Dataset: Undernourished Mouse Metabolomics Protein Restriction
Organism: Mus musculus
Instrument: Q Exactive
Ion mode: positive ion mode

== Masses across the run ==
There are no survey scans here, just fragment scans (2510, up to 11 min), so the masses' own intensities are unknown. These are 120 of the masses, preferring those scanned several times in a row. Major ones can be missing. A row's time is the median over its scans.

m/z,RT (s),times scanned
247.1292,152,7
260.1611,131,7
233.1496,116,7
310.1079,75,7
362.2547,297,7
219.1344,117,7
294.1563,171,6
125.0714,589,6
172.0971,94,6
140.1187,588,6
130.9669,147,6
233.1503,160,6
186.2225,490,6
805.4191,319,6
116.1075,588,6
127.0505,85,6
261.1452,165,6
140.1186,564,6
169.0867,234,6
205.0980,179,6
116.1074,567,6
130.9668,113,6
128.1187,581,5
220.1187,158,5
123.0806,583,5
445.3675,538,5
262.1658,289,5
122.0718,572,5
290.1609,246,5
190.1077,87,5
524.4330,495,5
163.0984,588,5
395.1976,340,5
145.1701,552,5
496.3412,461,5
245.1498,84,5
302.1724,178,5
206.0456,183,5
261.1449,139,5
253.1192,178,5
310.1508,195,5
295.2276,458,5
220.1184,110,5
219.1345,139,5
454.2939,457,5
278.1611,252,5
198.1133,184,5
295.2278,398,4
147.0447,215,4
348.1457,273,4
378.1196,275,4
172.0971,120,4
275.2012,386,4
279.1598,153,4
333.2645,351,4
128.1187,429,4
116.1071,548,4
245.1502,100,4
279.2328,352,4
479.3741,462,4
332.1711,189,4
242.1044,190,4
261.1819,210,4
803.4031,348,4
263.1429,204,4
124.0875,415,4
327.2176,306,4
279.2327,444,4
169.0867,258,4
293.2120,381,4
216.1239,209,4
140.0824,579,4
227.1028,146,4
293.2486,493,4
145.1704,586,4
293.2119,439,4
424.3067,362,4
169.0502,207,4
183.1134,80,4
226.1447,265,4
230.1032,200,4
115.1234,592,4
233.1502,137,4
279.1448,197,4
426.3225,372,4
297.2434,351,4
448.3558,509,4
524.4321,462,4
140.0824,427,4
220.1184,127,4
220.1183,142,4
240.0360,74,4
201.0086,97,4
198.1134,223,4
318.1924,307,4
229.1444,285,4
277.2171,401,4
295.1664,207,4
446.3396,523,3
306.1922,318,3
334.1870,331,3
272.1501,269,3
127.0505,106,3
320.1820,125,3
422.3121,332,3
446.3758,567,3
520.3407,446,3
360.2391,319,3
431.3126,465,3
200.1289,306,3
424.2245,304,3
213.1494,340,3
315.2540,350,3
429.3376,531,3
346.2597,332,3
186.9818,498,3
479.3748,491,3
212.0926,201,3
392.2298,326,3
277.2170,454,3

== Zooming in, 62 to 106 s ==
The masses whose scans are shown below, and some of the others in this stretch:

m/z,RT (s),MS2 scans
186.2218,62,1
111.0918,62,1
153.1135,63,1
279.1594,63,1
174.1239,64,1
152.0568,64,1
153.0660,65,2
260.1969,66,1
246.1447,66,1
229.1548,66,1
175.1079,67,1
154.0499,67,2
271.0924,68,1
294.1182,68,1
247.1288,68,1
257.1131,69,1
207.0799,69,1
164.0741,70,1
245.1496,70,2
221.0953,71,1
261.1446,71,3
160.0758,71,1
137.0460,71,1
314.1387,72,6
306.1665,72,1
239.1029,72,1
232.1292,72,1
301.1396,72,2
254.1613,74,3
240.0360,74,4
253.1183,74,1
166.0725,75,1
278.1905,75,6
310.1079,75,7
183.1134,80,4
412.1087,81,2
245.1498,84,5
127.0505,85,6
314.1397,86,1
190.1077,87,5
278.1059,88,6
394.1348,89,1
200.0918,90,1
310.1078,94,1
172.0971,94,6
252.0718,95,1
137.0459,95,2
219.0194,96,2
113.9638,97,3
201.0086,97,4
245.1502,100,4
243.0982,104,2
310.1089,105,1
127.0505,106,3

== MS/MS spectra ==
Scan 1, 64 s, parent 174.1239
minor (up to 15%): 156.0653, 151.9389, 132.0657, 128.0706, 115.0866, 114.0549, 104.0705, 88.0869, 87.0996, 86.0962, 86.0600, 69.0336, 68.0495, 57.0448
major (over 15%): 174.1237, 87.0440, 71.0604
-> Ion C7H16N3O2+, likely [M+H]+ of C7H15N3O2; structure open.
Candidates for C7H15N3O2 [M+H]+, with the chance of each: 0.13 4-[[amino(dimethylamino)methylidene]amino]butanoic acid, CN(C)C(N)=NCCCC(=O)O | 0.87 other
Peaks: 57.0448 = C2H5N2+ | 68.0495 = C4H6N+ | 71.0604 = C3H7N2+ | 86.0600 = C4H8NO+ (C3H8N2O lost) | 86.0962 = C5H12N+ (C2H4N2O2 lost) | 87.0440 = C4H7O2+ (C3H9N3 lost) | 88.0869 = C3H10N3+ (C4H6O2 lost) | 104.0705 = C4H10NO2+ (C3H6N2 lost) | 114.0549 = C5H8NO2+ (C2H8N2 lost) | 128.0706 = C6H10NO2+ (CH6N2 lost) | 174.1237 = precursor

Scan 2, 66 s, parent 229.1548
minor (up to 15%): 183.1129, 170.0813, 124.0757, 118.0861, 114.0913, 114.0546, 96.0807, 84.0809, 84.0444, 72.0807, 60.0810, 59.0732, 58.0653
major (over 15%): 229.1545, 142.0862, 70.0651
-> Tentatively Tmap, CC(C(=O)N1CCCC1C(=O)[O-])[N+](C)(C)C (C11H21N2O3, [M]+). Likely class: Carboxylic acids and derivatives.
Candidates for C11H20N2O3 [M]+, with the chance of each: 0.69 Tmap, CC(C(=O)N1CCCC1C(=O)[O-])[N+](C)(C)C | 0.31 other
Peaks: 58.0653 = C3H8N+ | 60.0810 = C3H10N+ | 70.0651 = C4H8N+ | 72.0807 = C4H10N+ | 84.0444 = C4H6NO+ | 114.0546 = C5H8NO2+ | 114.0913 = C6H12NO+ | 118.0861 = C5H12NO2+ | 124.0757 = C7H10NO+ | 142.0862 = C7H12NO2+ (C4H9NO lost) | 170.0813 = C8H12NO3+ (C3H9N lost) | 183.1129 = C9H15N2O2+ (C2H6O lost) | 229.1545 = precursor

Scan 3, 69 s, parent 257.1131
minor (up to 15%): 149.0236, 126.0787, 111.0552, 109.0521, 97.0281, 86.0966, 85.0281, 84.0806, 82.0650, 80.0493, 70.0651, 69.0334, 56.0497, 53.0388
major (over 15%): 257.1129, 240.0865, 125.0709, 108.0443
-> Tentatively 1-(beta-Ribofuranosyl)-1,4-dihydronicotinamide, NC(=O)C1=CN(C2OC(CO)C(O)C2O)C=CC1 (C11H16N2O5, [M+H]+).
Candidates for C11H16N2O5 [M+H]+, with the chance of each: 0.52 1-(beta-Ribofuranosyl)-1,4-dihydronicotinamide, NC(=O)C1=CN(C2OC(CO)C(O)C2O)C=CC1 | 0.48 other
Peaks: 56.0497 = C3H6N+ | 69.0334 = C4H5O+ | 80.0493 = C5H6N+ | 82.0650 = C5H8N+ | 86.0966 = C5H12N+ | 97.0281 = C5H5O2+ | 108.0443 = C6H6NO+ | 125.0709 = C6H9N2O+ | 149.0236 = C8H5O3+ | 240.0865 = C11H14NO5+ (NH3 lost) | 257.1129 = precursor

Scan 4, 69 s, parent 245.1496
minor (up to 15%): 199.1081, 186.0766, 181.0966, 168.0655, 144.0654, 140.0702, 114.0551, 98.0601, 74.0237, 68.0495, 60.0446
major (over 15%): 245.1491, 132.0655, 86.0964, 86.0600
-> [M+H]+ of C11H20N2O4; a weak lead is CC(C)CC(N)C(=O)N1CC(O)CC1C(=O)O or something close to it.
Peaks: 60.0446 = C2H6NO+ | 68.0495 = C4H6N+ | 74.0237 = C2H4NO2+ | 86.0600 = C4H8NO+ | 86.0964 = C5H12N+ | 98.0601 = C5H8NO+ | 114.0551 = C5H8NO2+ | 132.0655 = C5H10NO3+ | 140.0702 = C7H10NO2+ | 168.0655 = C8H10NO3+ | 181.0966 = C9H13N2O2+ | 186.0766 = C8H12NO4+ (C3H9N lost) | 199.1081 = C9H15N2O3+ (C2H6O lost) | 245.1491 = precursor

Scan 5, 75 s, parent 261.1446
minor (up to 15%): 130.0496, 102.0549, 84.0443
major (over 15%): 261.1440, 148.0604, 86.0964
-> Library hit: Leu-Glu; C11H20N2O5; [M+H]+; O=C(O)C(CCC(=O)O)NC(=O)C(N)CC(C)C. Could also be Isoleucylglutamate (CCC(C)C(N)C(=O)NC(CCC(=O)O)C(=O)O).
Peaks: 84.0443 = C4H6NO+ | 86.0964 = C5H12N+ | 102.0549 = C4H8NO2+ | 130.0496 = C5H8NO3+ | 148.0604 = C5H10NO4+ | 261.1440 = precursor

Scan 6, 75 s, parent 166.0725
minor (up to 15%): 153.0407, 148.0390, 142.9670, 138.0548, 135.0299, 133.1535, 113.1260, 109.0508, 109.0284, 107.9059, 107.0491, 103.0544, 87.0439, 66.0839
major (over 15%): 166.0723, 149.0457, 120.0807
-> Composition C6H8N5O+; not identified further.

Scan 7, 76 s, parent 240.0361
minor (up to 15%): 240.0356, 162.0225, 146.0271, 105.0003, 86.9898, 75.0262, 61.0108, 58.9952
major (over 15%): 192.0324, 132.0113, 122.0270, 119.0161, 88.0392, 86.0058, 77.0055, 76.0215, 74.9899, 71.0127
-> Ion C7H14NO4S2+, likely [M+H]+ of C7H13NO4S2; structure open. Likely class: Carboxylic acids and derivatives.
Candidates for C7H13NO4S2 [M+H]+, with the chance of each: 0.21 CSC(CC(=O)O)SCC(N)C(=O)O (in silico) | 0.79 other
Peaks: 58.9952 = C2H3S+ | 61.0108 = C2H5S+ | 71.0127 = C3H3O2+ | 74.9899 = C2H3OS+ | 75.0262 = C3H7S+ | 76.0215 = C2H6NS+ | 77.0055 = C2H5OS+ | 86.0058 = C3H4NS+ | 86.9898 = C3H3OS+ | 88.0392 = C3H6NO2+ | 105.0003 = C3H5O2S+ | 119.0161 = C4H7O2S+ | 122.0270 = C3H8NO2S+ | 132.0113 = C4H6NO2S+ | 146.0271 = C5H8NO2S+ (C2H6O2S lost) | 162.0225 = C5H8NO3S+ (C2H6OS lost) | 192.0324 = C6H10NO4S+ (CH4S lost) | 240.0356 = precursor

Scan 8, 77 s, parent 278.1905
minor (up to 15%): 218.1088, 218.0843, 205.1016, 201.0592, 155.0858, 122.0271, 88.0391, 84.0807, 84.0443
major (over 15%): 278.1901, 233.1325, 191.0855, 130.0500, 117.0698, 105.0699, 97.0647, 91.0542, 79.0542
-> Composition C20H24N+; not identified further.
Peaks: 79.0542 = C6H7+ | 84.0807 = C5H10N+ | 91.0542 = C7H7+ | 105.0699 = C8H9+ | 117.0698 = C9H9+ | 155.0858 = C12H11+ | 191.0855 = C15H11+ (C5H13N lost) | 205.1016 = C16H13+ (C4H11N lost) | 218.1088 = C17H14+• | 233.1325 = C18H17+ (C2H7N lost) | 278.1901 = precursor

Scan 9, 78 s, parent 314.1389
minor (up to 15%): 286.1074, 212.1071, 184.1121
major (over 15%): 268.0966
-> [M+H]+ of C18H19NO4: Coumarin 314, CCOC(=O)c1cc2cc3c4c(c2oc1=O)CCCN4CCC3, or an isomer much like it.
Candidates for C18H19NO4 [M+H]+, with the chance of each: 0.45 Coumarin 314, CCOC(=O)c1cc2cc3c4c(c2oc1=O)CCCN4CCC3 | 0.55 other
Peaks: 184.1121 = C13H14N+ | 212.1071 = C14H14NO+ | 268.0966 = C16H14NO3+ (C2H6O lost) | 286.1074 = C16H16NO4+ (C2H4 lost)

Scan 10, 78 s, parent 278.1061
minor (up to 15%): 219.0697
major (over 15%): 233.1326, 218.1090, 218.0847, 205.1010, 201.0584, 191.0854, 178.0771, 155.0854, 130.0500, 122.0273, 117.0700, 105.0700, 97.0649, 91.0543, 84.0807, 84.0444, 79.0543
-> Ion C11H20NO5S+, likely [M+H]+ of C11H19NO5S; structure open.
Peaks: 79.0543 = C6H7+ | 84.0444 = C4H6NO+ | 84.0807 = C5H10N+ | 91.0543 = C7H7+ | 97.0649 = C6H9O+ | 105.0700 = C8H9+ | 117.0700 = C9H9+ | 122.0273 = C3H8NO2S+ | 130.0500 = C5H8NO3+ | 201.0584 = C9H13O3S+ (C2H7NO2 lost) | 218.0847 = C9H16NO3S+ (C2H4O2 lost) | 219.0697 = C9H15O4S+ (C2H5NO lost)

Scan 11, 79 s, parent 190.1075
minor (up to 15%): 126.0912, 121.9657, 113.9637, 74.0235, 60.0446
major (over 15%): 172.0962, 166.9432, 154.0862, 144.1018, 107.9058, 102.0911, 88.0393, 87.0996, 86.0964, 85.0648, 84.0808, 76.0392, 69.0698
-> Composition C8H16NO4+; not identified further.
Peaks: 60.0446 = C2H6NO+ | 69.0698 = C5H9+ | 74.0235 = C2H4NO2+ | 76.0392 = C2H6NO2+ | 84.0808 = C5H10N+ | 85.0648 = C5H9O+ | 86.0964 = C5H12N+ | 88.0393 = C3H6NO2+ | 102.0911 = C5H12NO+ (C3H4O3 lost) | 126.0912 = C7H12NO+ (CH2O2 + H2O lost) | 144.1018 = C7H14NO2+ (CH2O2 lost) | 154.0862 = C8H12NO2+ (2 H2O lost) | 172.0962 = C8H14NO3+ (H2O lost)

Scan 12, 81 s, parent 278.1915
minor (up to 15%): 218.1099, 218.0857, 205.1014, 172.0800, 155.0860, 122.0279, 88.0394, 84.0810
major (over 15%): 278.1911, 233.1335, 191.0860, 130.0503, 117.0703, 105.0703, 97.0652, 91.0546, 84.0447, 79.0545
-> Composition C20H24N+; not identified further.
Peaks: 79.0545 = C6H7+ | 84.0810 = C5H10N+ | 91.0546 = C7H7+ | 105.0703 = C8H9+ | 117.0703 = C9H9+ | 155.0860 = C12H11+ | 191.0860 = C15H11+ (C5H13N lost) | 205.1014 = C16H13+ (C4H11N lost) | 218.1099 = C17H14+• | 233.1335 = C18H17+ (C2H7N lost) | 278.1911 = precursor

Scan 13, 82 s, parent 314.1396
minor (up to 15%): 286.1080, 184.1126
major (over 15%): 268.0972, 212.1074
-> [M+H]+ of C18H19NO4: Coumarin 314, CCOC(=O)c1cc2cc3c4c(c2oc1=O)CCCN4CCC3, or an isomer much like it.
Candidates for C18H19NO4 [M+H]+, with the chance of each: 0.45 Coumarin 314, CCOC(=O)c1cc2cc3c4c(c2oc1=O)CCCN4CCC3 | 0.55 other
Peaks: 184.1126 = C13H14N+ | 212.1074 = C14H14NO+ | 268.0972 = C16H14NO3+ (C2H6O lost) | 286.1080 = C16H16NO4+ (C2H4 lost)

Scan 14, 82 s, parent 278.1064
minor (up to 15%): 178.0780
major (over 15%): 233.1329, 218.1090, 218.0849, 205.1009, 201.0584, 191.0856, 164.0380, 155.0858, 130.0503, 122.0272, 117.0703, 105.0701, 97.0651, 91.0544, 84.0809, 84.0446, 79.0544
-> Ion C11H20NO5S+, likely [M+H]+ of C11H19NO5S; structure open.
Peaks: 79.0544 = C6H7+ | 84.0446 = C4H6NO+ | 84.0809 = C5H10N+ | 91.0544 = C7H7+ | 97.0651 = C6H9O+ | 105.0701 = C8H9+ | 117.0703 = C9H9+ | 122.0272 = C3H8NO2S+ | 130.0503 = C5H8NO3+ | 164.0380 = C5H10NO3S+ | 201.0584 = C9H13O3S+ (C2H7NO2 lost) | 218.0849 = C9H16NO3S+ (C2H4O2 lost)

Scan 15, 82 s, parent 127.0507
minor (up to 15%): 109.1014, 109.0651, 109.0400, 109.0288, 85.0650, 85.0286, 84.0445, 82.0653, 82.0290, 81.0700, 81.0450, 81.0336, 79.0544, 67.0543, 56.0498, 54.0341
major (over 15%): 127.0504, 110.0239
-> Tentative: Thymine (C5H6N2O2, [M+H]+), Cc1c[nH]c(=O)[nH]c1=O, or a close isomer.
Peaks: 54.0341 = C3H4N+ (C2H3NO2 lost) | 56.0498 = C3H6N+ (C2HNO2 lost) | 81.0450 = C4H5N2+ (CH2O2 lost) | 82.0290 = C4H4NO+ (CH3NO lost) | 84.0445 = C4H6NO+ (HNCO lost) | 109.0400 = C5H5N2O+ (H2O lost) | 110.0239 = C5H4NO2+ (NH3 lost) | 127.0504 = precursor

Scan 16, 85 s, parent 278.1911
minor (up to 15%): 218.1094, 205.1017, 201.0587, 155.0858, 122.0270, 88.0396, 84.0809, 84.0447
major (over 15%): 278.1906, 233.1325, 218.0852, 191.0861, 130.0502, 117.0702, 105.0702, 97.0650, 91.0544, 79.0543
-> Composition C20H24N+; not identified further.
Peaks: 79.0543 = C6H7+ | 84.0809 = C5H10N+ | 91.0544 = C7H7+ | 105.0702 = C8H9+ | 117.0702 = C9H9+ | 155.0858 = C12H11+ | 191.0861 = C15H11+ (C5H13N lost) | 205.1017 = C16H13+ (C4H11N lost) | 218.1094 = C17H14+• | 233.1325 = C18H17+ (C2H7N lost) | 278.1906 = precursor

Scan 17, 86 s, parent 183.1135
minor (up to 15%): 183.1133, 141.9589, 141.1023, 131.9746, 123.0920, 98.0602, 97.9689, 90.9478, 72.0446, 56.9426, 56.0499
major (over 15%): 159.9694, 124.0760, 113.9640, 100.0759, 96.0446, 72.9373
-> Composition C9H15N2O2+; not identified further.
Candidates for C9H14N2O2 [M+H]+, with the chance of each: 0.09 CC(=O)NCCCN1CC=CC1=O (in silico) | 0.04 CC#CC(=O)NCCCNC(C)=O (in silico) | 0.87 other
Peaks: 56.0499 = C3H6N+ | 72.0446 = C3H6NO+ | 96.0446 = C5H6NO+ (C4H9NO lost) | 98.0602 = C5H8NO+ (C4H7NO lost) | 100.0759 = C5H10NO+ (C4H5NO lost) | 123.0920 = C7H11N2+ (C2H4O2 lost) | 124.0760 = C7H10NO+ (C2H5NO lost) | 141.1023 = C7H13N2O+ (C2H2O lost) | 183.1133 = precursor

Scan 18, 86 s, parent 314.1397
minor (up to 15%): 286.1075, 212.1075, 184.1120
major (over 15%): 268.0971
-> [M+H]+ of C18H19NO4: Coumarin 314, CCOC(=O)c1cc2cc3c4c(c2oc1=O)CCCN4CCC3, or an isomer much like it.
Candidates for C18H19NO4 [M+H]+, with the chance of each: 0.45 Coumarin 314, CCOC(=O)c1cc2cc3c4c(c2oc1=O)CCCN4CCC3 | 0.55 other
Peaks: 184.1120 = C13H14N+ | 212.1075 = C14H14NO+ | 268.0971 = C16H14NO3+ (C2H6O lost) | 286.1075 = C16H16NO4+ (C2H4 lost)

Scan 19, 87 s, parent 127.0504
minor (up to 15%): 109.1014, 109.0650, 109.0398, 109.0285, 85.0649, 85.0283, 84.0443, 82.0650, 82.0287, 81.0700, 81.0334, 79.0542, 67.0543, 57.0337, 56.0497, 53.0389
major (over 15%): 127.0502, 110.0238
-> Level 3: C5H6N2O2 | [M+H]+ | Thymine or isomer | Cc1c[nH]c(=O)[nH]c1=O.
Peaks: 56.0497 = C3H6N+ (C2HNO2 lost) | 82.0287 = C4H4NO+ (CH3NO lost) | 84.0443 = C4H6NO+ (HNCO lost) | 109.0398 = C5H5N2O+ (H2O lost) | 110.0238 = C5H4NO2+ (NH3 lost) | 127.0502 = precursor

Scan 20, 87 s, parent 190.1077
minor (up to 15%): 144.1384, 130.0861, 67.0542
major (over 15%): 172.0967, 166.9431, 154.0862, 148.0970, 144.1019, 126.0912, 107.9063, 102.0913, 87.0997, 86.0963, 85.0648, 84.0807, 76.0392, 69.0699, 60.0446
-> Composition C8H16NO4+; not identified further.
Peaks: 60.0446 = C2H6NO+ | 67.0542 = C5H7+ | 69.0699 = C5H9+ | 76.0392 = C2H6NO2+ | 84.0807 = C5H10N+ | 85.0648 = C5H9O+ | 86.0963 = C5H12N+ | 102.0913 = C5H12NO+ (C3H4O3 lost) | 126.0912 = C7H12NO+ (CH2O2 + H2O lost) | 130.0861 = C6H12NO2+ (C2H4O2 lost) | 144.1019 = C7H14NO2+ (CH2O2 lost) | 148.0970 = C6H14NO3+ (C2H2O lost) | 154.0862 = C8H12NO2+ (2 H2O lost) | 172.0967 = C8H14NO3+ (H2O lost)

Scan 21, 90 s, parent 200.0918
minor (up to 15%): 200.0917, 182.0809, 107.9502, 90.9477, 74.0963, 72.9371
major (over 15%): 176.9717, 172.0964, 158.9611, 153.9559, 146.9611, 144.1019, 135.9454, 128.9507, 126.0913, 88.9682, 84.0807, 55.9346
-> Composition C9H14NO4+; not identified further. Much of the strong signal is not assigned to this ion.

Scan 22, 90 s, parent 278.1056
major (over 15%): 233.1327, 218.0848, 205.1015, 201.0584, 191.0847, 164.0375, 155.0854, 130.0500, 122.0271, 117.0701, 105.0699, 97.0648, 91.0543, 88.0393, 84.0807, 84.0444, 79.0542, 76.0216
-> Ion C11H20NO5S+, likely [M+H]+ of C11H19NO5S; structure open.
Peaks: 76.0216 = C2H6NS+ | 79.0542 = C6H7+ | 84.0444 = C4H6NO+ | 84.0807 = C5H10N+ | 88.0393 = C3H6NO2+ | 91.0543 = C7H7+ | 97.0648 = C6H9O+ | 105.0699 = C8H9+ | 117.0701 = C9H9+ | 122.0271 = C3H8NO2S+ | 130.0500 = C5H8NO3+ | 164.0375 = C5H10NO3S+ | 201.0584 = C9H13O3S+ (C2H7NO2 lost) | 218.0848 = C9H16NO3S+ (C2H4O2 lost)

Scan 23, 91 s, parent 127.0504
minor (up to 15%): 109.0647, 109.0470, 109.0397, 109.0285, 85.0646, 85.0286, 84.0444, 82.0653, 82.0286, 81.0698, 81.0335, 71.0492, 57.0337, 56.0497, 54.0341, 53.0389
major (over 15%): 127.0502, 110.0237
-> Formula C5H6N2O2, ion [M+H]+. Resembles Thymine (Cc1c[nH]c(=O)[nH]c1=O) but not peak for peak; possibly an isomer.
Peaks: 54.0341 = C3H4N+ (C2H3NO2 lost) | 56.0497 = C3H6N+ (C2HNO2 lost) | 82.0286 = C4H4NO+ (CH3NO lost) | 84.0444 = C4H6NO+ (HNCO lost) | 109.0397 = C5H5N2O+ (H2O lost) | 110.0237 = C5H4NO2+ (NH3 lost) | 127.0502 = precursor

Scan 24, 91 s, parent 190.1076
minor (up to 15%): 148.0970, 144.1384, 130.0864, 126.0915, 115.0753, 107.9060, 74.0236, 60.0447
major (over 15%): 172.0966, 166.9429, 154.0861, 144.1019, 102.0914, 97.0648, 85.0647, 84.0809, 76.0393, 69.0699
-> Composition C8H16NO4+; not identified further. Likely class: Carboxylic acids and derivatives.
Peaks: 60.0447 = C2H6NO+ | 69.0699 = C5H9+ | 74.0236 = C2H4NO2+ | 76.0393 = C2H6NO2+ | 84.0809 = C5H10N+ | 85.0647 = C5H9O+ | 97.0648 = C6H9O+ (C2H7NO3 lost) | 102.0914 = C5H12NO+ (C3H4O3 lost) | 115.0753 = C6H11O2+ (C2H5NO2 lost) | 126.0915 = C7H12NO+ (CH2O2 + H2O lost) | 130.0864 = C6H12NO2+ (C2H4O2 lost) | 144.1019 = C7H14NO2+ (CH2O2 lost) | 148.0970 = C6H14NO3+ (C2H2O lost) | 154.0861 = C8H12NO2+ (2 H2O lost) | 172.0966 = C8H14NO3+ (H2O lost)

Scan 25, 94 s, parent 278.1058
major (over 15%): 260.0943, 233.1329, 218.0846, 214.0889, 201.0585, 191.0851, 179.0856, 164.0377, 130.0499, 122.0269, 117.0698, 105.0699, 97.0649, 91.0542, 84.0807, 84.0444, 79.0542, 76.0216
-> Ion C11H20NO5S+, likely [M+H]+ of C11H19NO5S; structure open.
Peaks: 76.0216 = C2H6NS+ | 79.0542 = C6H7+ | 84.0444 = C4H6NO+ | 84.0807 = C5H10N+ | 91.0542 = C7H7+ | 97.0649 = C6H9O+ | 105.0699 = C8H9+ | 117.0698 = C9H9+ | 122.0269 = C3H8NO2S+ | 130.0499 = C5H8NO3+ | 164.0377 = C5H10NO3S+ | 201.0585 = C9H13O3S+ (C2H7NO2 lost) | 218.0846 = C9H16NO3S+ (C2H4O2 lost)

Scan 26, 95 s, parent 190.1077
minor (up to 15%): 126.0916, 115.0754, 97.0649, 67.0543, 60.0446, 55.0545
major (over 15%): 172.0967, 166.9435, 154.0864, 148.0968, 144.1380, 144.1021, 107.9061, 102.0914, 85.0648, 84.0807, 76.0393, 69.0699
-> Composition C8H16NO4+; not identified further.
Peaks: 55.0545 = C4H7+ | 60.0446 = C2H6NO+ | 67.0543 = C5H7+ | 69.0699 = C5H9+ | 76.0393 = C2H6NO2+ | 84.0807 = C5H10N+ | 85.0648 = C5H9O+ | 97.0649 = C6H9O+ (C2H7NO3 lost) | 102.0914 = C5H12NO+ (C3H4O3 lost) | 115.0754 = C6H11O2+ (C2H5NO2 lost) | 126.0916 = C7H12NO+ (CH2O2 + H2O lost) | 144.1021 = C7H14NO2+ (CH2O2 lost) | 148.0968 = C6H14NO3+ (C2H2O lost) | 154.0864 = C8H12NO2+ (2 H2O lost) | 172.0967 = C8H14NO3+ (H2O lost)

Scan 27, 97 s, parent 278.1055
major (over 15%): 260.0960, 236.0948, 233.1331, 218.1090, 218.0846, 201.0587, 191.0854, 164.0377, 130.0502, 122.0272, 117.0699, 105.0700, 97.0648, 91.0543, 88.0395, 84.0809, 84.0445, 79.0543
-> Ion C11H20NO5S+, likely [M+H]+ of C11H19NO5S; structure open.
Peaks: 79.0543 = C6H7+ | 84.0445 = C4H6NO+ | 84.0809 = C5H10N+ | 88.0395 = C3H6NO2+ | 91.0543 = C7H7+ | 97.0648 = C6H9O+ | 105.0700 = C8H9+ | 117.0699 = C9H9+ | 122.0272 = C3H8NO2S+ | 130.0502 = C5H8NO3+ | 164.0377 = C5H10NO3S+ | 201.0587 = C9H13O3S+ (C2H7NO2 lost) | 218.0846 = C9H16NO3S+ (C2H4O2 lost) | 236.0948 = C9H18NO4S+ (C2H2O lost) | 260.0960 = C11H18NO4S+ (H2O lost)

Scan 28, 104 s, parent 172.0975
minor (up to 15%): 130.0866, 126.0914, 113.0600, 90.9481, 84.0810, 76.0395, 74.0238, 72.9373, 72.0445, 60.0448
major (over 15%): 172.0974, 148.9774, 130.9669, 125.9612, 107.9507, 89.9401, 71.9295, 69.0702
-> Composition C8H14NO3+; not identified further. A better scan would help confirm this. Much of the strong signal is not assigned to this ion.

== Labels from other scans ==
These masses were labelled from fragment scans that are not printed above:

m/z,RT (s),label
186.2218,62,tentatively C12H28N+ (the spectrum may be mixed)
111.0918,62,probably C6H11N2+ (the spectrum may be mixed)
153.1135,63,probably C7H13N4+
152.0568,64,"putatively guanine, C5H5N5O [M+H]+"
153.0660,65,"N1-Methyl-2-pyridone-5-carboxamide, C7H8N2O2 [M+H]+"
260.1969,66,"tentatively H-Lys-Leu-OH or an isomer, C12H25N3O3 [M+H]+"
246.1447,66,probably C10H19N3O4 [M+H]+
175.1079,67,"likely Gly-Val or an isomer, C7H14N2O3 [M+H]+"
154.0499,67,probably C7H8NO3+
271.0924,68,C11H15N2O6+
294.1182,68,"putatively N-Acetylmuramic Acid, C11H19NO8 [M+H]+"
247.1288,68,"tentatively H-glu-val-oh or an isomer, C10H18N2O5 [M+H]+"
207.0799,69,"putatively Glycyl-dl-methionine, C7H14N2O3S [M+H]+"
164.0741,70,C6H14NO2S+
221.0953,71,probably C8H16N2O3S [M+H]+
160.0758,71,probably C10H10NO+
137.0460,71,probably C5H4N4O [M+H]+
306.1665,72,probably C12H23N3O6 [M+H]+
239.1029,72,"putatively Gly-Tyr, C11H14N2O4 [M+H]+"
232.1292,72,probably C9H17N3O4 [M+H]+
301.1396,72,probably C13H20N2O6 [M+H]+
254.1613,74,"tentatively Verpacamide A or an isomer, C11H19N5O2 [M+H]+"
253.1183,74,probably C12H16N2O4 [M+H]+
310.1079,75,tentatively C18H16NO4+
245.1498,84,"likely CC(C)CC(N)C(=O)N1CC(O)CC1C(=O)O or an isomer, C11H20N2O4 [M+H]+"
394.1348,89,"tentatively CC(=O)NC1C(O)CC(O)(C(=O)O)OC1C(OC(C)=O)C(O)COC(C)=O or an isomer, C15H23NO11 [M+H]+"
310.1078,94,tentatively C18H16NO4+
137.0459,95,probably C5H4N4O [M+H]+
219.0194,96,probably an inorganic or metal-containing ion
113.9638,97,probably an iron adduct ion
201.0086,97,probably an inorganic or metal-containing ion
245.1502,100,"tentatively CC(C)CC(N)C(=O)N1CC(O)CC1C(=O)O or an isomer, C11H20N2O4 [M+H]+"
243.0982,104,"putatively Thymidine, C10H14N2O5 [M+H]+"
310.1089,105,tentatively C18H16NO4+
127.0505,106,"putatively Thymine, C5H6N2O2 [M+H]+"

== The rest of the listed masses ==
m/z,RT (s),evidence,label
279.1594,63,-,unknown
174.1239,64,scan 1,probably C7H15N3O2 [M+H]+
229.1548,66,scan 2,"tentatively Tmap, C11H21N2O3 [M]+"
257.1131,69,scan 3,"tentatively 1-(beta-Ribofuranosyl)-1,4-dihydronicotinamide, C11H16N2O5 [M+H]+"
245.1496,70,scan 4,"tentatively CC(C)CC(N)C(=O)N1CC(O)CC1C(=O)O or an isomer, C11H20N2O4 [M+H]+"
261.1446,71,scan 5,"putatively Leu-Glu or an isomer, C11H20N2O5 [M+H]+"
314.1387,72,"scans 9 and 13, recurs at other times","Coumarin 314 or an isomer, C18H19NO4 [M+H]+, usually a lab contaminant (perhaps background, or a peak's tail)"
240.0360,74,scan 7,probably C7H13NO4S2 [M+H]+
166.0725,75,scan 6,probably C6H8N5O+
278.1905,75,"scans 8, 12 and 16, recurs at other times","C20H24N+ (perhaps background, or a peak's tail)"
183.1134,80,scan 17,C9H15N2O2+
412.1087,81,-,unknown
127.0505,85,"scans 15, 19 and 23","tentatively Thymine or an isomer, C5H6N2O2 [M+H]+"
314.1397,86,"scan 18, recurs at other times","Coumarin 314 or an isomer, C18H19NO4 [M+H]+, usually a lab contaminant (perhaps background, or a peak's tail)"
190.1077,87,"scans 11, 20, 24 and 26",C8H16NO4+
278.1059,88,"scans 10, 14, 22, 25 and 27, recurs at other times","probably C11H19NO5S [M+H]+ (perhaps background, or a peak's tail)"
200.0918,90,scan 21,probably C9H14NO4+ (the spectrum may be mixed)
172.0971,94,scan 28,probably C8H14NO3+ (the spectrum may be mixed)
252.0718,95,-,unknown